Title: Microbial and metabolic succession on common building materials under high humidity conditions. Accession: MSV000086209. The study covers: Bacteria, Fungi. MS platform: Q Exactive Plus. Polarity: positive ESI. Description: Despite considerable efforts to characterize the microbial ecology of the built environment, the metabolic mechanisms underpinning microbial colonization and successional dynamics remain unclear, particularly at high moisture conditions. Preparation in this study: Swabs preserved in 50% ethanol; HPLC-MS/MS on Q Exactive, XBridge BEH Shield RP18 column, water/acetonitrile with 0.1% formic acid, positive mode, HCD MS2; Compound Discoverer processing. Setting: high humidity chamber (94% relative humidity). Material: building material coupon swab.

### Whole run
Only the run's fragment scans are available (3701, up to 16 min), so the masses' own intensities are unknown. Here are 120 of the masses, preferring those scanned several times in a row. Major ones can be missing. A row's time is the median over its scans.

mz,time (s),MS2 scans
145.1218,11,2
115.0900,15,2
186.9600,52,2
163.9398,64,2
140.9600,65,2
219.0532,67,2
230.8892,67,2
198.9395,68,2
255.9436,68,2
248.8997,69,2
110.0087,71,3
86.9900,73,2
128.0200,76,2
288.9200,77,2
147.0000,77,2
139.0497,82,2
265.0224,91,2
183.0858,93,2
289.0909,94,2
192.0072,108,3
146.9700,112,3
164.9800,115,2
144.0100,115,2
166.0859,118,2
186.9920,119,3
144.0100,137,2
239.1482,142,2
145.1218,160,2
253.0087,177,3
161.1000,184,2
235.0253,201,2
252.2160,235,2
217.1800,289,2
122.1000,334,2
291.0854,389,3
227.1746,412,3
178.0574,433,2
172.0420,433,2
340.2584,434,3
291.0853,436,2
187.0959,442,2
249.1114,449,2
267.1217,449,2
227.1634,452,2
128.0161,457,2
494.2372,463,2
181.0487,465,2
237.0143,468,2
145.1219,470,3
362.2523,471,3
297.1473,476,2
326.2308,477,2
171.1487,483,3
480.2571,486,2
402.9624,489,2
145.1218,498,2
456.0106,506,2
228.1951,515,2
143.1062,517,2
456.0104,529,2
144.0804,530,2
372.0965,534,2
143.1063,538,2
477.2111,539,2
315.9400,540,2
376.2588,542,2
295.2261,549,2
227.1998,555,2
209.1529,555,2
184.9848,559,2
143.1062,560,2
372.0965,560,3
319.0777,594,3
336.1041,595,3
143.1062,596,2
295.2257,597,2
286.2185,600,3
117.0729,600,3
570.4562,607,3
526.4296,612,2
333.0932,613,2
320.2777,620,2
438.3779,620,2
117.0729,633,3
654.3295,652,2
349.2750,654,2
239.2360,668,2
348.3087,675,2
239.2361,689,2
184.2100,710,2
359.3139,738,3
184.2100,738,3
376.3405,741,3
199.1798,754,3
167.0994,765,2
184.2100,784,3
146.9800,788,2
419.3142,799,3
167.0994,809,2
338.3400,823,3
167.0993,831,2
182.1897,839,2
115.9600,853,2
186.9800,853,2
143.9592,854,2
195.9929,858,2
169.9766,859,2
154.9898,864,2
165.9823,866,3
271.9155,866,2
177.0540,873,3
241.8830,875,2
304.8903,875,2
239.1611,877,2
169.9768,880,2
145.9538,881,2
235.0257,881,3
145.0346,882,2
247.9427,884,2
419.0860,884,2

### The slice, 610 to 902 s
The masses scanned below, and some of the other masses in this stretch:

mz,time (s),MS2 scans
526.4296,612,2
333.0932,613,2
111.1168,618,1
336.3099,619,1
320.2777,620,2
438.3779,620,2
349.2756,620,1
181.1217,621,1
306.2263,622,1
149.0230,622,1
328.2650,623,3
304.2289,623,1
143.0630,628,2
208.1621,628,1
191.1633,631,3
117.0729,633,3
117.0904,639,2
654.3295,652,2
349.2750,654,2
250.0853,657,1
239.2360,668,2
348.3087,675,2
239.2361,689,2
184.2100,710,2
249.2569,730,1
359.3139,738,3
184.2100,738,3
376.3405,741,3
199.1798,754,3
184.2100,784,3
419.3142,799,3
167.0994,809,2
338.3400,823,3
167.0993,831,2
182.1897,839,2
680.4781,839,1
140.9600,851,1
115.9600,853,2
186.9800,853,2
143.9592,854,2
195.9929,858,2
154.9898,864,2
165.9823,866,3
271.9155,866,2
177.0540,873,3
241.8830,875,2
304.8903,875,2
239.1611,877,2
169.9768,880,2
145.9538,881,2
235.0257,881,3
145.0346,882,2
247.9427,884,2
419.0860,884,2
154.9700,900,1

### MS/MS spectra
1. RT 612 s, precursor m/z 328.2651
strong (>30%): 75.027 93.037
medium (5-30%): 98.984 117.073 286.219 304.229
Neutral losses: C3H6 to 286.219. Ranked ion formulas (unconfirmed): C19H38NOS+, score 0.32.

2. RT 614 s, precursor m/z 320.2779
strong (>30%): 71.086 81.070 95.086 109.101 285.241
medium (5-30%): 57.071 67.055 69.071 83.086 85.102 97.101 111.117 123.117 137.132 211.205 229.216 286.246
C17H38NO4+; most likely C17H34O4 as [M+NH4]+. No structure assigned. Class: Glycerolipids.
Assigned peaks: 57.071: C4H9+; 67.055: C5H7+; 69.071: C5H9+; 71.086: C5H11+; 81.070: C6H9+; 83.086: C6H11+; 85.102: C6H13+; 95.086: C7H11+; 97.101: C7H13+; 109.101: C8H13+; 111.117: C8H15+; 123.117: C9H15+; 137.132: C10H17+; 211.205: C14H27O+; 229.216: C14H29O2+ (C3H9NO2 lost); 285.241: C17H33O3+ (H2O + NH3 lost)

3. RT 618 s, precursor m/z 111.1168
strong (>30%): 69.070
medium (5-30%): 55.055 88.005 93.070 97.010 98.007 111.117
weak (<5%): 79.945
Composition C8H15+; not identified further. A better scan would help confirm this.
Assigned peaks: 55.055: C4H7+ (C4H8 lost); 69.070: C5H9+ (C3H6 lost); 111.117: C8H15+ (precursor)

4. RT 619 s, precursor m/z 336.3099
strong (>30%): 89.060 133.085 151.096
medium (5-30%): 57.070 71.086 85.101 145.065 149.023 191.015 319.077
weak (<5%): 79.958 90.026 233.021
Likely Triethylene Glycol Monododecyl Ether, CCCCCCCCCCCCOCCOCCOCCO or a close isomer (C18H38O4, [M+NH4]+). Class: Organooxygen compounds.
Assigned peaks: 57.070: C4H9+; 71.086: C5H11+; 85.101: C6H13+; 151.096: C6H15O4+

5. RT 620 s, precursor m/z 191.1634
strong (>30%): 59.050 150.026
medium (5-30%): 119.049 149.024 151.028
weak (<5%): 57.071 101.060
Tentative composition C10H23O3+. Much of the strong signal is not assigned to this ion.

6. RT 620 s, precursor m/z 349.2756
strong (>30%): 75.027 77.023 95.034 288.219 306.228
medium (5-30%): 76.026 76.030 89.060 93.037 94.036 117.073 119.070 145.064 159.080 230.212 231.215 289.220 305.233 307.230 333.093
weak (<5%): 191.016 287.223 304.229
By mass alone: 119.070 C5H11O3+, 89.060 C4H9O2+, 77.023 C2H5O3+.

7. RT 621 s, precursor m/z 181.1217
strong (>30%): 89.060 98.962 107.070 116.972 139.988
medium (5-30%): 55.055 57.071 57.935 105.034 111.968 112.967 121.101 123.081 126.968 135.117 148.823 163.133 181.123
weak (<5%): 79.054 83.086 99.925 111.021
Tentative composition C11H17O2+. The call may need more than this one scan. Much of the strong signal is not assigned to this ion.

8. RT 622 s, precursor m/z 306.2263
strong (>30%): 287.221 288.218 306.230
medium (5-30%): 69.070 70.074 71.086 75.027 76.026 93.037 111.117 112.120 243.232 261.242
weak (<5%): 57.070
Neutral losses: H2O to 288.218. By mass alone: 111.117 C8H15+, 71.086 C5H11+, 69.070 C5H9+.

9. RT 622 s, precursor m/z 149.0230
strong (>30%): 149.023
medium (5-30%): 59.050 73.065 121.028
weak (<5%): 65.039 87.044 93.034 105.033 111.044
Composition C8H5O3+; not identified further. May be an in-source fragment.

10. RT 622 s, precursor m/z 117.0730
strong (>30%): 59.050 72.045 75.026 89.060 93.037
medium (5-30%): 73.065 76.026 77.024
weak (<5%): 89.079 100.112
Neutral losses: C3H6 to 75.026.

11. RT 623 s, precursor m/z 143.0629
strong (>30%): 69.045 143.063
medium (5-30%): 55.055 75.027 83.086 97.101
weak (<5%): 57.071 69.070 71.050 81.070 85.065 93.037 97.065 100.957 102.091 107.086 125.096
Tentative composition C6H11N2S+. The call may need more than this one scan.
Assigned peaks: 55.055: C4H7+ (C2H4N2S lost); 57.071: C4H9+ (C2H2N2S lost); 69.045: C3H5N2+ (C3H6S lost); 69.070: C5H9+ (CH2N2S lost); 75.027: C3H7S+ (C3H4N2 lost); 81.070: C6H9+ (H2N2S lost); 83.086: C6H11+ (N2S lost); 143.063: C6H11N2S+ (precursor)
Structure candidates for C6H10N2S [M+H]+, most likely first: 3-imidazol-1-ylpropane-1-thiol, SCCCn1ccnc1: 0.23; other: 0.77

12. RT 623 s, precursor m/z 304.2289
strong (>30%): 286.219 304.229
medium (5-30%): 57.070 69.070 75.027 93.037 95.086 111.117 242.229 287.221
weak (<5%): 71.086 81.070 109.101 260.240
Neutral losses: H2O to 286.219. Ranked ion formulas (unconfirmed): C16H34NO2S+, score 0.85. If right, neutral C16H33NO2S, [M+H]+. Under C16H34NO2S+: peaks explained: 286.219 C16H32NOS+, 260.240 C15H34NS+, 111.117 C8H15+, 109.101 C8H13+, 95.086 C7H11+, 93.037 C3H9OS+, 81.070 C6H9+, 75.027 C3H7S+, 71.086 C5H11+, 69.070 C5H9+, 57.070 C4H9+.

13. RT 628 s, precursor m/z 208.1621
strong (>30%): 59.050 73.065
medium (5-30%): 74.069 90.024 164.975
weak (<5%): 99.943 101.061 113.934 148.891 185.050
C10H23O4+; most likely C10H22O4 as [M+H]+. No structure assigned. Class: Organooxygen compounds. What was isolated is the M+1 isotope of that ion.

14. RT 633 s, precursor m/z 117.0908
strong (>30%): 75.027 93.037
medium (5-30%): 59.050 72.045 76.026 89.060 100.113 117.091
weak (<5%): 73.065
Composition C6H13O2+; not identified further. May be an in-source fragment. Much of the strong signal is not assigned to this ion.

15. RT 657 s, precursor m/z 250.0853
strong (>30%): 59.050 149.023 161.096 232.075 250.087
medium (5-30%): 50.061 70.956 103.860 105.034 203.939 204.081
C16H12NO2+; most likely C16H11NO2 as [M+H]+. No structure assigned.

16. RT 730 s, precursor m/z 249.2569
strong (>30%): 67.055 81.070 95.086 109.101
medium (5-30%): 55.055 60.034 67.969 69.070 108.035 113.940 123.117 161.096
Composition C18H33+; not identified further.
Assigned peaks: 55.055: C4H7+; 67.055: C5H7+; 69.070: C5H9+; 81.070: C6H9+; 95.086: C7H11+; 109.101: C8H13+; 123.117: C9H15+

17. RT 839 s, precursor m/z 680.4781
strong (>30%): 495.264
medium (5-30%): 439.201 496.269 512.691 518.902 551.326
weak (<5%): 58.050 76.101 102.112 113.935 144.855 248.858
Composition C42H67NO4P+; not identified further. This ion alone may not settle the call.
Assigned peaks: 439.201: C26H32O4P+; 495.264: C30H40O4P+; 551.326: C34H48O4P+

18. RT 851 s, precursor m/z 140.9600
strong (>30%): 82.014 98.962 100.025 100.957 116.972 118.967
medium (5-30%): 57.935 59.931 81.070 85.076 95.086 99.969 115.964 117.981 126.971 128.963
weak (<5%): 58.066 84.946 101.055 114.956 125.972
Likely inorganic or metal-containing ion.

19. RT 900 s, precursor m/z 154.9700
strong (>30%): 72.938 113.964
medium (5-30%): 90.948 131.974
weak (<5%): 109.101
Likely inorganic or metal-containing ion.

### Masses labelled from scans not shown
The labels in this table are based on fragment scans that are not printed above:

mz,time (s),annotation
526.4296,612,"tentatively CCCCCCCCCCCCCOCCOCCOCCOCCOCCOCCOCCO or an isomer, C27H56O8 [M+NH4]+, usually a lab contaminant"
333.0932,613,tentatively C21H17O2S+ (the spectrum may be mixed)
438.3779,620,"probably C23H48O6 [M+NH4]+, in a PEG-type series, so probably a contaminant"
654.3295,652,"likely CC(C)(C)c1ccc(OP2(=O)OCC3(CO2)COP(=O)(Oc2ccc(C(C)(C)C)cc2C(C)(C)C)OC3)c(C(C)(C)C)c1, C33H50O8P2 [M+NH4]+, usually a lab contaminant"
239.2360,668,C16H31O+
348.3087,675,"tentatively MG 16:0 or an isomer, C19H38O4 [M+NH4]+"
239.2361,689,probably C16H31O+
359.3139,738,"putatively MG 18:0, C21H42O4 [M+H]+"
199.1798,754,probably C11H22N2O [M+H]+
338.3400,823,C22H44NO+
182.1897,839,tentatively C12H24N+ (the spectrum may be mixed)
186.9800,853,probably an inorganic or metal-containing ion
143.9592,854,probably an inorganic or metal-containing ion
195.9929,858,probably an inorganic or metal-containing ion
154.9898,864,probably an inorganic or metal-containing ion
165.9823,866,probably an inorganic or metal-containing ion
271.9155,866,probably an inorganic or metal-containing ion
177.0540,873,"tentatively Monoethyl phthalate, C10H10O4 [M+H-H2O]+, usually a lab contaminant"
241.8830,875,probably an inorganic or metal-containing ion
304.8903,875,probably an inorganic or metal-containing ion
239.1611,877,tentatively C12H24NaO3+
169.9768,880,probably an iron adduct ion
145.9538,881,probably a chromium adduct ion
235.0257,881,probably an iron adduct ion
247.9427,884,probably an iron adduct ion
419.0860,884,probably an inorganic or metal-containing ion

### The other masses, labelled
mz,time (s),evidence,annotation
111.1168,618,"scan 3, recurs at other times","probably C8H15+ (perhaps background, or a peak's tail)"
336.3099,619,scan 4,"likely Triethylene Glycol Monododecyl Ether or an isomer, C18H38O4 [M+NH4]+, usually a lab contaminant"
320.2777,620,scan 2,probably C17H34O4 [M+NH4]+
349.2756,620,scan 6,not assigned
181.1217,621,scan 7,tentatively C11H17O2+ (the spectrum may be mixed)
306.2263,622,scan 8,not assigned
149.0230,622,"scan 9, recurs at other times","probably C8H5O3+ (perhaps background, or a peak's tail)"
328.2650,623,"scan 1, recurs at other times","not assigned (perhaps background, or a peak's tail)"
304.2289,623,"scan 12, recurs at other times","not assigned (perhaps background, or a peak's tail)"
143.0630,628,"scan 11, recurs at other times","tentatively C6H11N2S+ (perhaps background, or a peak's tail)"
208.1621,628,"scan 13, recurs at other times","perhaps an isotope peak of C10H23O4+ (perhaps background, or a peak's tail)"
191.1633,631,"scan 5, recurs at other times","tentatively C10H23O3+ (the spectrum may be mixed) (perhaps background, or a peak's tail)"
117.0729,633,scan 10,not assigned
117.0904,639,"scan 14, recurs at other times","probably C6H13O2+ (the spectrum may be mixed) (perhaps background, or a peak's tail)"
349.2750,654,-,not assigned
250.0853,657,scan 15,probably C16H11NO2 [M+H]+
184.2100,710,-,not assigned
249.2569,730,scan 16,C18H33+
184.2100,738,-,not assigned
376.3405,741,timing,probably [M+NH4]+ of the molecule that gives 359.3139 (putatively MG 18:0)
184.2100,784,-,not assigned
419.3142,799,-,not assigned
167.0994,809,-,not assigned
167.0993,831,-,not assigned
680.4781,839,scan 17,probably C42H67NO4P+
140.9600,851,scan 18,probably an inorganic or metal-containing ion
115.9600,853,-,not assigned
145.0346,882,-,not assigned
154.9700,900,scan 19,probably an inorganic or metal-containing ion

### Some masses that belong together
- At 738 s, 2 masses probably come from one molecule, putatively MG 18:0 (C21H42O4): 359.3139 [M+H]+ and 376.3405 [M+NH4]+.